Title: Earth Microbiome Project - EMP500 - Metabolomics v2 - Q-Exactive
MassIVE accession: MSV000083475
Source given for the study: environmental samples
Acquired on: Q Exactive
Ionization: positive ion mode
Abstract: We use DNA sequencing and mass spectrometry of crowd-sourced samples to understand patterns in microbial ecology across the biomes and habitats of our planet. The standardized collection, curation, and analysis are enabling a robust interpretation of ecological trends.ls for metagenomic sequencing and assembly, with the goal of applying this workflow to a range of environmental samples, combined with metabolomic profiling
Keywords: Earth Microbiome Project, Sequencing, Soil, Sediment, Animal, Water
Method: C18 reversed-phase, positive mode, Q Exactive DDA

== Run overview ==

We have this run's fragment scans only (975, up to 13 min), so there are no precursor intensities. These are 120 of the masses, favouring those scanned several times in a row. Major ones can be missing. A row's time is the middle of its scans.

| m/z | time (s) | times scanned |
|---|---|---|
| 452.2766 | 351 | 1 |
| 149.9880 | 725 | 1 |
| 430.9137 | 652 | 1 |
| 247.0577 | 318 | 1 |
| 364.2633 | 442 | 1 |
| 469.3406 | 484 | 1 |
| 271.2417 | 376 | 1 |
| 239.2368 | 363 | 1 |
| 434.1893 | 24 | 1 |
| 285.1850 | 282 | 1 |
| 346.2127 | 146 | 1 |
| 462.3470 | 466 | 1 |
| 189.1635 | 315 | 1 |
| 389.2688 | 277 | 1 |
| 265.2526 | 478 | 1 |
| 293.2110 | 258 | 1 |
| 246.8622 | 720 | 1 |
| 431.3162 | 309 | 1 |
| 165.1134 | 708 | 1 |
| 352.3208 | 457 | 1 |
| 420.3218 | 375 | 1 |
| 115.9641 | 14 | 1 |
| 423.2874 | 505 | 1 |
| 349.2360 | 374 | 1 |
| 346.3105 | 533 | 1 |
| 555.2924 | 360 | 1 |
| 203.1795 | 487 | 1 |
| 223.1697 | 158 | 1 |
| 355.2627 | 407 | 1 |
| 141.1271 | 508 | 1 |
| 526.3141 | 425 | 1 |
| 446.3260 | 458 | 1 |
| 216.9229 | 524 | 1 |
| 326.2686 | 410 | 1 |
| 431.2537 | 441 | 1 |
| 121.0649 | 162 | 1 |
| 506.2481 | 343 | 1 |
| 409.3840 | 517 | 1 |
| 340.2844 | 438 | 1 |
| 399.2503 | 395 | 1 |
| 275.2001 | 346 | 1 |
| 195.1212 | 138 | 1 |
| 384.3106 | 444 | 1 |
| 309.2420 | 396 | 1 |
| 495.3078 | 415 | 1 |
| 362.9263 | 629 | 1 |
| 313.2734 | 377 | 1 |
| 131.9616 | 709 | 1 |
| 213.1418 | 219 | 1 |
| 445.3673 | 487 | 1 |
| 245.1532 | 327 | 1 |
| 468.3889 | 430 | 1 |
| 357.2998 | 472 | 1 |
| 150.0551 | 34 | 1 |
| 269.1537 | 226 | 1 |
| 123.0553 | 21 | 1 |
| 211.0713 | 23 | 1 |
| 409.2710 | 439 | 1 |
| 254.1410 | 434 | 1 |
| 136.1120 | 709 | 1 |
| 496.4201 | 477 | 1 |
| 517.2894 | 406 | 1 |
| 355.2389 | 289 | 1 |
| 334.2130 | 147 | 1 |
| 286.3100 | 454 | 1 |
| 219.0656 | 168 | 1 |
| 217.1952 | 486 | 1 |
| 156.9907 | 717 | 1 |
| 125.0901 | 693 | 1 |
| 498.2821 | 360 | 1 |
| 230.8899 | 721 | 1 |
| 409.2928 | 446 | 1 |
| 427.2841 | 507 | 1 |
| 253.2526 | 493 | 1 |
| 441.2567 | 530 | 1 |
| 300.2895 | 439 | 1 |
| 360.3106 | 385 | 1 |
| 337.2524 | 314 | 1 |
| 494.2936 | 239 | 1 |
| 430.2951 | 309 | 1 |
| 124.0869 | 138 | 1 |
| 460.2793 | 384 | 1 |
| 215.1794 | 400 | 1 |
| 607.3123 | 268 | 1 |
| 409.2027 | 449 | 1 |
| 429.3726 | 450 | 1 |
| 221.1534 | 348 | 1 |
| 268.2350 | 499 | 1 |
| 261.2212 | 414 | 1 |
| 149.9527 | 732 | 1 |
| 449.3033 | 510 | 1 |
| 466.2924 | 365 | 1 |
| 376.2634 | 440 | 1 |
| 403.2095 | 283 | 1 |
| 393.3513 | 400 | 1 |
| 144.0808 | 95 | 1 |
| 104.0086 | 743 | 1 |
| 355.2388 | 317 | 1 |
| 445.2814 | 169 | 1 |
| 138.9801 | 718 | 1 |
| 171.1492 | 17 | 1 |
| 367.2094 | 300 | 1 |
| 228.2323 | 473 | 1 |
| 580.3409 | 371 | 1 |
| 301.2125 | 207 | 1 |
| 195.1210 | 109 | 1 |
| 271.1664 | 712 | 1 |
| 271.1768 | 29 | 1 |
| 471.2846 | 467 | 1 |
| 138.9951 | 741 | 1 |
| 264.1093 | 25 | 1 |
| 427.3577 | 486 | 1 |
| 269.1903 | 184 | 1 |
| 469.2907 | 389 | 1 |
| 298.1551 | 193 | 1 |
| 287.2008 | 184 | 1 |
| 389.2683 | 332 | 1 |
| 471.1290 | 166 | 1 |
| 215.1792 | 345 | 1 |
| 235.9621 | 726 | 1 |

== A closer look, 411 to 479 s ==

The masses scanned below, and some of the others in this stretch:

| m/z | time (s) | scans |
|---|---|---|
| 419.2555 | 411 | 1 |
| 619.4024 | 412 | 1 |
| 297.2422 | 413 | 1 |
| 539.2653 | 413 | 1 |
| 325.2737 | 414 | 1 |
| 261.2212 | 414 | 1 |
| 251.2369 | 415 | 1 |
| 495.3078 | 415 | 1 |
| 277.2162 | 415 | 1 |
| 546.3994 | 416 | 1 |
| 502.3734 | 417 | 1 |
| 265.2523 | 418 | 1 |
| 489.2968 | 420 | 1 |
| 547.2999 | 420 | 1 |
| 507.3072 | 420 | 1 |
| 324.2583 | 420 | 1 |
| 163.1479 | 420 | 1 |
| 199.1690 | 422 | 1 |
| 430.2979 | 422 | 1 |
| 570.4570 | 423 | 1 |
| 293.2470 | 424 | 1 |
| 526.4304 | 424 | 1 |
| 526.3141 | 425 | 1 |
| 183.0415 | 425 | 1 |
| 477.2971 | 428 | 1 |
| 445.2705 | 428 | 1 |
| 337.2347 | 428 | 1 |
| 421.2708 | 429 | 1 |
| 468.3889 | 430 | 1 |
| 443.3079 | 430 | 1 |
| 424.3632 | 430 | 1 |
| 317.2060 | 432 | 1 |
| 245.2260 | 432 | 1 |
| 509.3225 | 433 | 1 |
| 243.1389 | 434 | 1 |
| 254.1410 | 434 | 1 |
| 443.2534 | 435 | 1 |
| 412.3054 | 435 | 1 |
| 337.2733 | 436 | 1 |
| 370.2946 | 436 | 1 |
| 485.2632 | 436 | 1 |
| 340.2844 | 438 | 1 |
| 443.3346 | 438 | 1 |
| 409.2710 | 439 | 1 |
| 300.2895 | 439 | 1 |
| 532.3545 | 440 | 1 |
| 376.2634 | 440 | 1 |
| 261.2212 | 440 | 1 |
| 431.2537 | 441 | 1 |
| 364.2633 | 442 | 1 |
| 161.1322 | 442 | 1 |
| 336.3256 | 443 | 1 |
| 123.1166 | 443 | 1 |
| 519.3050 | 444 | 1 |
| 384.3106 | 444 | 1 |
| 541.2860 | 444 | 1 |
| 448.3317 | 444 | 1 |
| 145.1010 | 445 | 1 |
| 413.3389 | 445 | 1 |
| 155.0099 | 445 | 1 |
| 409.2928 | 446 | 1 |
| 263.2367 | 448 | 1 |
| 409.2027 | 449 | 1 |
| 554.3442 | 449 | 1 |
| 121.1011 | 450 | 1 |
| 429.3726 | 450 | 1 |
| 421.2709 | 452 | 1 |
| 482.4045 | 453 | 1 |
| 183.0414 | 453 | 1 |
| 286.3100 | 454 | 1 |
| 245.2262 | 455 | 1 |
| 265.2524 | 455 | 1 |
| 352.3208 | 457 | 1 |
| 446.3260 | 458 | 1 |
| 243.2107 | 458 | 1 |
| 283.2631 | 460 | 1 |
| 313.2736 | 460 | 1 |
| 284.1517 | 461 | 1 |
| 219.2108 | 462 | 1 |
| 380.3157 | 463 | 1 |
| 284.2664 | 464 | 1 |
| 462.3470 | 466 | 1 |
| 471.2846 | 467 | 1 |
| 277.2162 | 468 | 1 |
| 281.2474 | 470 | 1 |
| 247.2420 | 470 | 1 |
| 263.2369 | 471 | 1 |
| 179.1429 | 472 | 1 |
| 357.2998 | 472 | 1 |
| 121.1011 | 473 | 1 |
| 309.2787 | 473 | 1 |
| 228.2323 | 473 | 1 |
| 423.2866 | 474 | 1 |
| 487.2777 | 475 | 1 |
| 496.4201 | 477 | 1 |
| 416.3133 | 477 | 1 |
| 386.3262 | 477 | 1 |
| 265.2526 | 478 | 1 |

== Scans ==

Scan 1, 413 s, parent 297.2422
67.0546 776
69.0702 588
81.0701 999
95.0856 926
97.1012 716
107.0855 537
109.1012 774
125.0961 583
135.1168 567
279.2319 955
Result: Composition C18H33O3+; not identified further.
Assigned peaks:
- 67.0546 C5H7+
- 69.0702 C5H9+
- 81.0701 C6H9+
- 95.0856 C7H11+
- 97.1012 C7H13+
- 107.0855 C8H11+
- 109.1012 C8H13+
- 125.0961 C8H13O+
- 135.1168 C10H15+
- 279.2319 C18H31O2+ loss of H2O

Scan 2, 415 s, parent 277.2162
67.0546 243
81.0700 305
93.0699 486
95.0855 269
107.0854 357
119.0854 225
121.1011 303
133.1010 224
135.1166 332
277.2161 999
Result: Composition C18H29O2+; not identified further.
Assigned peaks:
- 67.0546 C5H7+
- 81.0700 C6H9+
- 93.0699 C7H9+
- 95.0855 C7H11+
- 107.0854 C8H11+
- 119.0854 C9H11+
- 121.1011 C9H13+
- 133.1010 C10H13+
- 135.1166 C10H15+
- 277.2161 precursor

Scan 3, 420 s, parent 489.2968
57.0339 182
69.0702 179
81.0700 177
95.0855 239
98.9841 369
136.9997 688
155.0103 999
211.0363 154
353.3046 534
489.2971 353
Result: Small ions: 95.0855 C7H11+, 81.0700 C6H9+, 69.0702 C5H9+, 57.0339 C3H5O+. Formula candidates: C25H46O7P+ 0.43.

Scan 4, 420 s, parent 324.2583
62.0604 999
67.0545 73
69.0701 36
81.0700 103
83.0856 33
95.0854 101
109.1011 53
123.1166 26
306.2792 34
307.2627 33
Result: Small ions: 109.1011 C8H13+, 95.0854 C7H11+, 81.0700 C6H9+, 67.0545 C5H7+, 62.0604 C2H8NO+.

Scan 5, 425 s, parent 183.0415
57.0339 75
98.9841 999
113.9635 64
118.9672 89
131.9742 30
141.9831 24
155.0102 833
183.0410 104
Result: Ion C5H12O5P+, likely [M+H]+ of C5H11O5P; structure open.
Assigned peaks:
- 57.0339 C3H5O+
- 98.9841 H4O4P+ loss of C5H8O
- 155.0102 C3H8O5P+ loss of C2H4
- 183.0410 precursor
Chance of each structure for C5H11O5P [M+H]+:
- 0.20 ethyl oxiran-2-ylmethyl hydrogen phosphate, CCOP(=O)(O)OCC1CO1
- 0.09 CCOP1(=O)OCC(CO)O1 (in silico)
- 0.03 CCOP1(=O)OCC(O)CO1 (in silico)
- 0.68 none of these

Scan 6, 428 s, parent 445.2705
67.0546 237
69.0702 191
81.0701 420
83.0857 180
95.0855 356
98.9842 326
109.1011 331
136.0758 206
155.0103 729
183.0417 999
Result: Formula candidates: C23H42O6P+ 0.60. Top candidate: [M+H]+ of C23H41O6P. Assuming C23H42O6P+: fragment formulas: 183.0417 C5H12O5P+, 155.0103 C3H8O5P+, 109.1011 C8H13+, 98.9842 H4O4P+, 95.0855 C7H11+, 83.0857 C6H11+, 81.0701 C6H9+, 69.0702 C5H9+, 67.0546 C5H7+.

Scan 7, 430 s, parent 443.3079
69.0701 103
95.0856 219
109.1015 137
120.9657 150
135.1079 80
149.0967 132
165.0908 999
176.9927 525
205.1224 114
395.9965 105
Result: Small ions: 109.1015 C8H13+, 95.0856 C7H11+, 69.0701 C5H9+.

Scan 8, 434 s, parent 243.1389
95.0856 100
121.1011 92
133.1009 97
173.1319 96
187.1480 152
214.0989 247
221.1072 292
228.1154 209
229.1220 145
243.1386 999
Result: Small ions: 173.1319 C13H17+, 133.1009 C10H13+, 121.1011 C9H13+, 95.0856 C7H11+.

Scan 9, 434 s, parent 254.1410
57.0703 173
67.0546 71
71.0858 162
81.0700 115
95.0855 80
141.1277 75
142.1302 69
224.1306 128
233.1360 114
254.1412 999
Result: Mass differences fit CH2O to 224.1306. Small ions: 95.0855 C7H11+, 81.0700 C6H9+, 71.0858 C5H11+, 67.0546 C5H7+, 57.0703 C4H9+.

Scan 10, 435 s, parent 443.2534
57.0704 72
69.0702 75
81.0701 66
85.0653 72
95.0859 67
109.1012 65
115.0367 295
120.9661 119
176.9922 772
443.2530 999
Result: Best ion formula, uncertain: C21H41NaO6P+.
Assigned peaks:
- 57.0704 C4H9+
- 69.0702 C5H9+
- 81.0701 C6H9+
- 85.0653 C5H9O+
- 95.0859 C7H11+
- 109.1012 C8H13+
- 115.0367 C3H8NaO3+
- 176.9922 C3H7NaO5P+
- 443.2530 precursor
Chance of each structure for C21H41O6P [M+Na]+:
- 0.13 CCCCCCCC=CCCCCCCCCC1OCC(COP(=O)(O)O)O1
- 0.11 CPA(18:0/0:0), CCCCCCCCCCCCCCCCCC(=O)OCC1COP(=O)(O)O1
- 0.11 CCCCCCCCC=CCCCCCCCC1OCC(COP(=O)(O)O)O1
- 0.65 none of these

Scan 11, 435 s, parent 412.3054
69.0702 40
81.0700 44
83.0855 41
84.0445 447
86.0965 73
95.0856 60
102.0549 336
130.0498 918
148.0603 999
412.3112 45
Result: Tentatively the lipid FA 18:1 amide of glutamic acid (C23H41NO5, [M+H]+).
Assigned peaks:
- 81.0700 C6H9+
- 83.0855 C6H11+
- 84.0445 C4H6NO+
- 86.0965 C5H12N+
- 95.0856 C7H11+
- 102.0549 C4H8NO2+
- 130.0498 C5H8NO3+
- 148.0603 C5H10NO4+

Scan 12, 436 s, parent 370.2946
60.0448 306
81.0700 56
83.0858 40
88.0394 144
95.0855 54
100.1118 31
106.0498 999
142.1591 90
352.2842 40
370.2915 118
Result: Composition C21H40NO4+; not identified further.
Assigned peaks:
- 60.0448 C2H6NO+
- 81.0700 C6H9+
- 83.0858 C6H11+
- 88.0394 C3H6NO2+
- 95.0855 C7H11+
- 106.0498 C3H8NO3+
- 142.1591 C9H20N+
- 352.2842 C21H38NO3+ loss of H2O
- 370.2915 precursor

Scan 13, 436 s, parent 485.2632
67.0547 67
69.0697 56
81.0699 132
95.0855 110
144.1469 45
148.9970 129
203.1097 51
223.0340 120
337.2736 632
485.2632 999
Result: Tentatively CCCCCC=CCC=CCCCCCCCC(=O)OCC(O)COP(=O)(O)OCC or a related isomer (C23H43O7P, [M+Na]+). Likely class: Glycerophospholipids.
Assigned peaks:
- 67.0547 C5H7+
- 69.0697 C5H9+
- 81.0699 C6H9+
- 95.0855 C7H11+
- 148.9970 C2H7NaO4P+
- 223.0340 C5H13NaO6P+
- 337.2736 C21H37O3+
- 485.2632 precursor
Chance of each structure for C23H43O7P [M+Na]+:
- 0.36 CCCCCC=CCC=CCCCCCCCC(=O)OCC(O)COP(=O)(O)OCC
- 0.09 CCCCCC=CCC=CCCCCCCCC(=O)OCC(O)COP(=O)(OC)OC (in silico)
- 0.55 none of these

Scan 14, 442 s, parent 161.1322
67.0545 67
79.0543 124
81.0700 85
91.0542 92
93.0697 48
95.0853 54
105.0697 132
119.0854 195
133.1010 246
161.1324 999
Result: Composition C12H17+; not identified further.
Assigned peaks:
- 67.0545 C5H7+ loss of C7H10
- 79.0543 C6H7+ loss of C6H10
- 81.0700 C6H9+ loss of C6H8
- 91.0542 C7H7+ loss of C5H10
- 93.0697 C7H9+ loss of C5H8
- 95.0853 C7H11+ loss of C5H6
- 105.0697 C8H9+ loss of C4H8
- 119.0854 C9H11+ loss of C3H6
- 133.1010 C10H13+ loss of C2H4
- 161.1324 precursor

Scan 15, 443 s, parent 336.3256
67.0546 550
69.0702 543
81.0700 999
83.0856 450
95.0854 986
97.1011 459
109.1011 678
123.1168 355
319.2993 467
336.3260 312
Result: Composition C22H42NO+; not identified further.
Assigned peaks:
- 67.0546 C5H7+
- 69.0702 C5H9+
- 81.0700 C6H9+
- 83.0856 C6H11+
- 95.0854 C7H11+
- 97.1011 C7H13+
- 109.1011 C8H13+
- 123.1168 C9H15+
- 319.2993 C22H39O+ loss of NH3
- 336.3260 precursor

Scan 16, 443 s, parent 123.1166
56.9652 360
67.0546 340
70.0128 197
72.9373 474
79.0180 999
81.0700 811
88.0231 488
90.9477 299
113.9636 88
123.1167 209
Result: Composition C9H15+; not identified further. Possibly formed in the source. Some main peaks are unassigned, so the spectrum may be mixed.

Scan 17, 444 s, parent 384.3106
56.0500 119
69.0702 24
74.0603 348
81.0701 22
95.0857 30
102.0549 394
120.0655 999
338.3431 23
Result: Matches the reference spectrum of FA 18:1 amide of threonine: C22H41NO4, ion [M+H]+. The chain is known only by its carbons and double bonds. Belongs to N-acyl amide.
Assigned peaks:
- 56.0500 C3H6N+
- 69.0702 C5H9+
- 74.0603 C3H8NO+
- 81.0701 C6H9+
- 95.0857 C7H11+
- 102.0549 C4H8NO2+
- 120.0655 C4H10NO3+

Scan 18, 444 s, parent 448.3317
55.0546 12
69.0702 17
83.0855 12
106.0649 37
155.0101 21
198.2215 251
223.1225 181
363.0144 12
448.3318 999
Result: Best ion formula, uncertain: C29H42N3O+.
Assigned peaks:
- 55.0546 C4H7+
- 69.0702 C5H9+
- 83.0855 C6H11+
- 106.0649 C7H8N+
- 198.2215 C13H28N+
- 223.1225 C15H15N2+
- 448.3318 precursor

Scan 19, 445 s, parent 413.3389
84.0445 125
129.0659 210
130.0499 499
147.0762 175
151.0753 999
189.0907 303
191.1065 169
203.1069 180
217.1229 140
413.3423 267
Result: Best ion formula, uncertain: C23H45N2O4+. A better scan would help confirm this.
Assigned peaks:
- 84.0445 C4H6NO+
- 129.0659 C5H9N2O2+
- 130.0499 C5H8NO3+
- 147.0762 C5H11N2O3+
- 151.0753 C9H11O2+
- 189.0907 C12H13O2+
- 191.1065 C12H15O2+
- 203.1069 C13H15O2+
- 217.1229 C14H17O2+

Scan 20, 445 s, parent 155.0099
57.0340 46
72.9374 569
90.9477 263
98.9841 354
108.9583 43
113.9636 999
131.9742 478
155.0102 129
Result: Composition C3H8O5P+; not identified further. Some main peaks are unassigned, so the spectrum may be mixed.

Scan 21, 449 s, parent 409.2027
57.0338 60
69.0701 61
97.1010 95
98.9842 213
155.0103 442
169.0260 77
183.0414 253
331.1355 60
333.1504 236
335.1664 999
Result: Small ions: 97.1010 C7H13+, 69.0701 C5H9+, 57.0338 C3H5O+.

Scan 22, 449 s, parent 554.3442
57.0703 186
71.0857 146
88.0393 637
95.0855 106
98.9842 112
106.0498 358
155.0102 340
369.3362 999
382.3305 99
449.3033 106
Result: Lipid LPS 20:0 (C26H52NO9P, [M+H]+); chains and positions are not fixed.
Assigned peaks:
- 57.0703 C4H9+
- 71.0857 C5H11+
- 88.0393 C3H6NO2+
- 95.0855 C7H11+
- 98.9842 H4O4P+
- 106.0498 C3H8NO3+
- 155.0102 C3H8O5P+
- 369.3362 C23H45O3+
- 382.3305 C23H44NO3+
- 449.3033 C23H46O6P+

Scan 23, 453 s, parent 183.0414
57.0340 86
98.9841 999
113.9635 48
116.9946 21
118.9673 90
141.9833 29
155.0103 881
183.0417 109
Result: Ion C5H12O5P+, likely [M+H]+ of C5H11O5P; structure open.
Assigned peaks:
- 57.0340 C3H5O+
- 98.9841 H4O4P+ loss of C5H8O
- 155.0103 C3H8O5P+ loss of C2H4
- 183.0417 precursor
Chance of each structure for C5H11O5P [M+H]+:
- 0.20 ethyl oxiran-2-ylmethyl hydrogen phosphate, CCOP(=O)(O)OCC1CO1
- 0.09 CCOP1(=O)OCC(CO)O1 (in silico)
- 0.03 CCOP1(=O)OCC(O)CO1 (in silico)
- 0.68 none of these

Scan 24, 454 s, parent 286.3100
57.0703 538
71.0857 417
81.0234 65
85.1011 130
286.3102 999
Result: Composition C18H40NO+; not identified further.
Assigned peaks:
- 57.0703 C4H9+
- 71.0857 C5H11+
- 85.1011 C6H13+
- 286.3102 precursor

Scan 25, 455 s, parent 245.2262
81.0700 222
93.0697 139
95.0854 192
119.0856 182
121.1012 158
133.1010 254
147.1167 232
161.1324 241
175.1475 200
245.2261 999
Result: Composition C18H29+; not identified further.
Assigned peaks:
- 81.0700 C6H9+
- 93.0697 C7H9+
- 95.0854 C7H11+
- 119.0856 C9H11+
- 121.1012 C9H13+
- 133.1010 C10H13+
- 147.1167 C11H15+ loss of C7H14
- 161.1324 C12H17+ loss of C6H12
- 175.1475 C13H19+ loss of C5H10
- 245.2261 precursor

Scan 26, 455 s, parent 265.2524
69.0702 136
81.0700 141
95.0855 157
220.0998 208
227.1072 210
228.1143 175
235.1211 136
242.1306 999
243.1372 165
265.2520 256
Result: Composition C18H33O+; not identified further. Some main peaks are unassigned, so the spectrum may be mixed.

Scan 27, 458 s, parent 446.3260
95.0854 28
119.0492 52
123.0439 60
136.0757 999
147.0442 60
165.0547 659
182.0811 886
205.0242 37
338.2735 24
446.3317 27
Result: Composition C27H44NO4+; not identified further. Likely class: Carboxylic acids and derivatives.
Assigned peaks:
- 119.0492 C8H7O+
- 123.0439 C7H7O2+
- 136.0757 C8H10NO+
- 147.0442 C9H7O2+
- 165.0547 C9H9O3+
- 182.0811 C9H12NO3+
- 446.3317 precursor

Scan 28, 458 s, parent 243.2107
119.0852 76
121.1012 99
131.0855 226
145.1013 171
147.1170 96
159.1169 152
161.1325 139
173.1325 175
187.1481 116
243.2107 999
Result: Composition C18H27+; not identified further.
Assigned peaks:
- 119.0852 C9H11+
- 121.1012 C9H13+
- 131.0855 C10H11+
- 145.1013 C11H13+ loss of C7H14
- 147.1170 C11H15+ loss of C7H12
- 159.1169 C12H15+ loss of C6H12
- 161.1325 C12H17+ loss of C6H10
- 173.1325 C13H17+ loss of C5H10
- 187.1481 C14H19+ loss of C4H8
- 243.2107 precursor
Chance of each structure for C18H28O [M+H-H2O]+:
- 0.04 CCC=CCC=CCC=CC=CC(O)CC=CCC (in silico)
- 0.03 CCC=CCC=CC=CC(O)CC=CCC=CCC (in silico)
- 0.03 CCC=CCC=CCC=CCC=CC=CC(O)CC (in silico)
- 0.90 none of these

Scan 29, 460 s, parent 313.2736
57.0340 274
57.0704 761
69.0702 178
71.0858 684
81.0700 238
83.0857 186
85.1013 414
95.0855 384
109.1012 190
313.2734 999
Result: Composition C19H37O3+; not identified further. Likely class: Glycerolipids.
Assigned peaks:
- 57.0340 C3H5O+
- 57.0704 C4H9+
- 69.0702 C5H9+
- 71.0858 C5H11+
- 81.0700 C6H9+
- 83.0857 C6H11+
- 85.1013 C6H13+
- 95.0855 C7H11+
- 109.1012 C8H13+
- 313.2734 precursor

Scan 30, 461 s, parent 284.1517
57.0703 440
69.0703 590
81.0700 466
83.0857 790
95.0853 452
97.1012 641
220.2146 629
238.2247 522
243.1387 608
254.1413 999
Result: Mass differences fit CH2O to 254.1413. Small ions: 97.1012 C7H13+, 95.0853 C7H11+, 83.0857 C6H11+, 81.0700 C6H9+, 69.0703 C5H9+, 57.0703 C4H9+. Formula candidates: C14H23ClN3O+ 0.16.

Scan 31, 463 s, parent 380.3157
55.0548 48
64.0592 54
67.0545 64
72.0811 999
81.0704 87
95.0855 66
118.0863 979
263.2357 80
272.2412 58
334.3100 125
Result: Ion C23H42NO3+, likely [M+H]+ of C23H41NO3; structure open. Likely class: Carboxylic acids and derivatives.
Assigned peaks:
- 55.0548 C4H7+
- 67.0545 C5H7+
- 72.0811 C4H10N+
- 81.0704 C6H9+
- 95.0855 C7H11+
- 118.0863 C5H12NO2+
- 334.3100 C22H40NO+ loss of CH2O2

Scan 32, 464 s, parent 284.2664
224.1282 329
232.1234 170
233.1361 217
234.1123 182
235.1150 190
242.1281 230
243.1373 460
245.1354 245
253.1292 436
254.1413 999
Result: No confident match or formula.

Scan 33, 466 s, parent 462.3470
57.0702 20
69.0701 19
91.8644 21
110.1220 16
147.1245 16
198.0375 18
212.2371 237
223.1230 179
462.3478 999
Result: Small ions: 147.1245 C5H15N4O+, 69.0701 C5H9+, 57.0702 C4H9+. Formula candidates: C30H44N3O+ 0.45.

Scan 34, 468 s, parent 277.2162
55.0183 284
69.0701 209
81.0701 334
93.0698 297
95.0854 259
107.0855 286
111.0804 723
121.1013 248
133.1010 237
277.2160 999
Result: Composition C18H29O2+; not identified further.
Assigned peaks:
- 55.0183 C3H3O+
- 69.0701 C5H9+
- 81.0701 C6H9+
- 93.0698 C7H9+
- 95.0854 C7H11+
- 107.0855 C8H11+
- 111.0804 C7H11O+
- 121.1013 C9H13+
- 133.1010 C10H13+
- 277.2160 precursor

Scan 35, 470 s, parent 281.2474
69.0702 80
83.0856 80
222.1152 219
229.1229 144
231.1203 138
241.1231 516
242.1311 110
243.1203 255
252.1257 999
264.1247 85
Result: Best ion formula, uncertain: C18H33O2+. Some main peaks are unassigned, so the spectrum may be mixed.

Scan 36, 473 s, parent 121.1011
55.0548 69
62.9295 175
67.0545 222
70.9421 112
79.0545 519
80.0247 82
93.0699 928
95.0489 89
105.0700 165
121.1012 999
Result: Composition C9H13+; not identified further.
Assigned peaks:
- 55.0548 C4H7+ loss of C5H6
- 67.0545 C5H7+ loss of C4H6
- 79.0545 C6H7+ loss of C3H6
- 93.0699 C7H9+ loss of C2H4
- 105.0700 C8H9+ loss of CH4
- 121.1012 precursor
Chance of each structure for C9H14O [M+H-H2O]+:
- 0.04 cyclonona-2,6-dien-1-ol, OC1C=CCCC=CCC1
- 0.03 nona-3,5,7-trien-2-ol, CC=CC=CC=CC(C)O
- 0.93 none of these

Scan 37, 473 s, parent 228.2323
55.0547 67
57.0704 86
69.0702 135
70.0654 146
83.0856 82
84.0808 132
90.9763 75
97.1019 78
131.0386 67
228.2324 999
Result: Ion C14H30NO+, likely [M+H]+ of C14H29NO; structure open.
Assigned peaks:
- 55.0547 C4H7+
- 57.0704 C4H9+
- 69.0702 C5H9+
- 70.0654 C4H8N+
- 83.0856 C6H11+
- 84.0808 C5H10N+
- 97.1019 C7H13+
- 228.2324 precursor

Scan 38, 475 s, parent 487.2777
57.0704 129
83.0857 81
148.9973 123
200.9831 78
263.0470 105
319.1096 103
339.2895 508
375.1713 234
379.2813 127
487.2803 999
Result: Ion C23H45NaO7P+, likely [M+Na]+ of C23H45O7P; structure open. Likely class: Glycerophospholipids.
Assigned peaks:
- 57.0704 C4H9+
- 83.0857 C6H11+
- 148.9973 C2H7NaO4P+
- 339.2895 C21H39O3+
- 379.2813 C21H40NaO4+
- 487.2803 precursor

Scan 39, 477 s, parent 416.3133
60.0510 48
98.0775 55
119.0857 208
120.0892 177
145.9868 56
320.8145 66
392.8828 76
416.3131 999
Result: Best ion formula, uncertain: C24H43NNaO3+. Another ion of the same compound would help confirm this.

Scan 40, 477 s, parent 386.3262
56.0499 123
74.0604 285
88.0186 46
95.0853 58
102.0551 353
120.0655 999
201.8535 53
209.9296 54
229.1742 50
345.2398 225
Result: Composition C22H44NO4+; not identified further. Likely class: Carboxylic acids and derivatives.
Assigned peaks:
- 56.0499 C3H6N+
- 74.0604 C3H8NO+
- 95.0853 C7H11+
- 102.0551 C4H8NO2+
- 120.0655 C4H10NO3+

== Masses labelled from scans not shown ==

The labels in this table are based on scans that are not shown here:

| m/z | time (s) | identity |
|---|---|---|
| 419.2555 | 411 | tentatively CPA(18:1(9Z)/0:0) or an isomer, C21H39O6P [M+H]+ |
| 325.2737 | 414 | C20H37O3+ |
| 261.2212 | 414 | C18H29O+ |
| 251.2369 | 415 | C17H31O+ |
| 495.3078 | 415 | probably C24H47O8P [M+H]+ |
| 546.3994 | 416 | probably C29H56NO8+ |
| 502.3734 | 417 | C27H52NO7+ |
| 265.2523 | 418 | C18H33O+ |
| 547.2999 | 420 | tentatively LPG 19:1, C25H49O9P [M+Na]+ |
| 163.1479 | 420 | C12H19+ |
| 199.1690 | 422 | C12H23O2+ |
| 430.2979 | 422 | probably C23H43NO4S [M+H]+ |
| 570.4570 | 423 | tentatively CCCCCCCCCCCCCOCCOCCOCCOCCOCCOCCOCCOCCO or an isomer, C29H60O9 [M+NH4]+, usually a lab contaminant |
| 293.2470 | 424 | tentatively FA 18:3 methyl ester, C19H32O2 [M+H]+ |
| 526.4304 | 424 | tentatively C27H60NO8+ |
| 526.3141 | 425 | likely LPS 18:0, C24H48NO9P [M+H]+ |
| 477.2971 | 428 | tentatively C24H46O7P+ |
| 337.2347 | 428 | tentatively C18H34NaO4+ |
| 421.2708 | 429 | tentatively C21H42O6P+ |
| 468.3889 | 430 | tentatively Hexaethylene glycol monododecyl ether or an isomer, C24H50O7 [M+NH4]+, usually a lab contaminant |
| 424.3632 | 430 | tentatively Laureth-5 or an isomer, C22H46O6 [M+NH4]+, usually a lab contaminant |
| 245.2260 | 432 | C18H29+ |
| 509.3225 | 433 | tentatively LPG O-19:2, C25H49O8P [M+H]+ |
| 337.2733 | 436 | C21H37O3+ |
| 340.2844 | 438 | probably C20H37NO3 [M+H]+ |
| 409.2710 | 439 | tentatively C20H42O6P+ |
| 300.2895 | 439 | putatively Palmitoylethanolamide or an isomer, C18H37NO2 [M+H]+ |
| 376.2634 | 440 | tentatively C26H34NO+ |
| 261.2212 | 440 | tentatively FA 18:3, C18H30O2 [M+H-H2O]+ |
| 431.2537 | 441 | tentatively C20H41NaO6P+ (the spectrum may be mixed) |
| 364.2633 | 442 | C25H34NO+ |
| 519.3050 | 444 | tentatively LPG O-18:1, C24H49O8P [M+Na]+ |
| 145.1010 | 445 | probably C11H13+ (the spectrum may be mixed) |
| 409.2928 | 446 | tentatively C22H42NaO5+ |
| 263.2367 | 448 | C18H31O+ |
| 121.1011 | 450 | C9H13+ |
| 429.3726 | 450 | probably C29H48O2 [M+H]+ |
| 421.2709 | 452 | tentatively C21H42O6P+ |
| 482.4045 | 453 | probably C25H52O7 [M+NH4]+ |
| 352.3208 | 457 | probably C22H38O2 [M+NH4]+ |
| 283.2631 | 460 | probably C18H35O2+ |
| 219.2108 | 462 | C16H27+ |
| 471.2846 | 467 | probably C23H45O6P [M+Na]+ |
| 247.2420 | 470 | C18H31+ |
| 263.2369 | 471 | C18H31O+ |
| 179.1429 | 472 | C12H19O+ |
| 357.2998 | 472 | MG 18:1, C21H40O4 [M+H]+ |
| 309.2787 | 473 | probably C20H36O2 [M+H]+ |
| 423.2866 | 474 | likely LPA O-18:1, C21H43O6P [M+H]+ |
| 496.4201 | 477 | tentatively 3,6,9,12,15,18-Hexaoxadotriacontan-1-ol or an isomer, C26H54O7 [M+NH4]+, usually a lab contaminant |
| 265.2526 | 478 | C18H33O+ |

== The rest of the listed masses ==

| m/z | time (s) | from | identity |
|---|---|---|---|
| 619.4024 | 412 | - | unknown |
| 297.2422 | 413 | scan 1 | C18H33O3+ |
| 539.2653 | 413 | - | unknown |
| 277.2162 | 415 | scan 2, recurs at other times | C18H29O2+ (perhaps background, or a peak's tail) |
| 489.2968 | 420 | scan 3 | unknown |
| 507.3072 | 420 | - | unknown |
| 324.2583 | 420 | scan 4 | unknown |
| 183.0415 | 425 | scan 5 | probably C5H11O5P [M+H]+ |
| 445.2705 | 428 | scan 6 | unknown |
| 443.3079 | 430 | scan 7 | unknown |
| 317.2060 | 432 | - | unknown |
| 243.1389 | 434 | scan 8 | unknown |
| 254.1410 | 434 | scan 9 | unknown |
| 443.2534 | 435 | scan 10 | tentatively C21H41NaO6P+ |
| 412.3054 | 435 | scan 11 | tentatively FA 18:1 amide of glutamic acid, C23H41NO5 [M+H]+ |
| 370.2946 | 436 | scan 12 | C21H40NO4+ |
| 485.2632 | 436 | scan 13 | tentatively CCCCCC=CCC=CCCCCCCCC(=O)OCC(O)COP(=O)(O)OCC or an isomer, C23H43O7P [M+Na]+ |
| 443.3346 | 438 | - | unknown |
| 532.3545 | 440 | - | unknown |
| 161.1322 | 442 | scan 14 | C12H17+ |
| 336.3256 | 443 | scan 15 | C22H42NO+ |
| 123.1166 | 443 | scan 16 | probably C9H15+ (the spectrum may be mixed) |
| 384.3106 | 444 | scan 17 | putatively FA 18:1 amide of threonine, C22H41NO4 [M+H]+ |
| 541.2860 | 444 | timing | probably [M+2Na-H]+ of the molecule that gives 519.3050 (tentatively LPG O-18:1) |
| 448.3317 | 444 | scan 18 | tentatively C29H42N3O+ |
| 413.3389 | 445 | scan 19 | tentatively C23H45N2O4+ |
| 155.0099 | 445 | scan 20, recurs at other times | probably C3H8O5P+ (the spectrum may be mixed) (perhaps background, or a peak's tail) |
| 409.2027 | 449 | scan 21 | unknown |
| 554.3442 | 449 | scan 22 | LPS 20:0, C26H52NO9P [M+H]+ |
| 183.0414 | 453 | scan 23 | probably C5H11O5P [M+H]+ |
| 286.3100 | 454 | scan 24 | C18H40NO+ |
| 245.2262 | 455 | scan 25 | C18H29+ |
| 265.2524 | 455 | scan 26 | probably C18H33O+ (the spectrum may be mixed) |
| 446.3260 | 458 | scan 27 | C27H44NO4+ |
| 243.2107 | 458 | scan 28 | C18H27+ |
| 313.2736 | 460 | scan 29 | C19H37O3+ |
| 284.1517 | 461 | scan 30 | unknown |
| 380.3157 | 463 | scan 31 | probably C23H41NO3 [M+H]+ |
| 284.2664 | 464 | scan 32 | unknown |
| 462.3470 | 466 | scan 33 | unknown |
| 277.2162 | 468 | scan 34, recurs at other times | C18H29O2+ (perhaps background, or a peak's tail) |
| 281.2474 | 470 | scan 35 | tentatively C18H33O2+ (the spectrum may be mixed) |
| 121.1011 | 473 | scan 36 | C9H13+ |
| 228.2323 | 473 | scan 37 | probably C14H29NO [M+H]+ |
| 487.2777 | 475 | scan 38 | probably C23H45O7P [M+Na]+ |
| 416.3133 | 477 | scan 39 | tentatively C24H43NNaO3+ |
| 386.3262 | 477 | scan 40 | C22H44NO4+ |

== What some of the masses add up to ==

- At 444 s, 2 masses probably come from one molecule, tentatively LPG O-18:1 (C24H49O8P): 519.3050 [M+Na]+ and 541.2860 [M+2Na-H]+.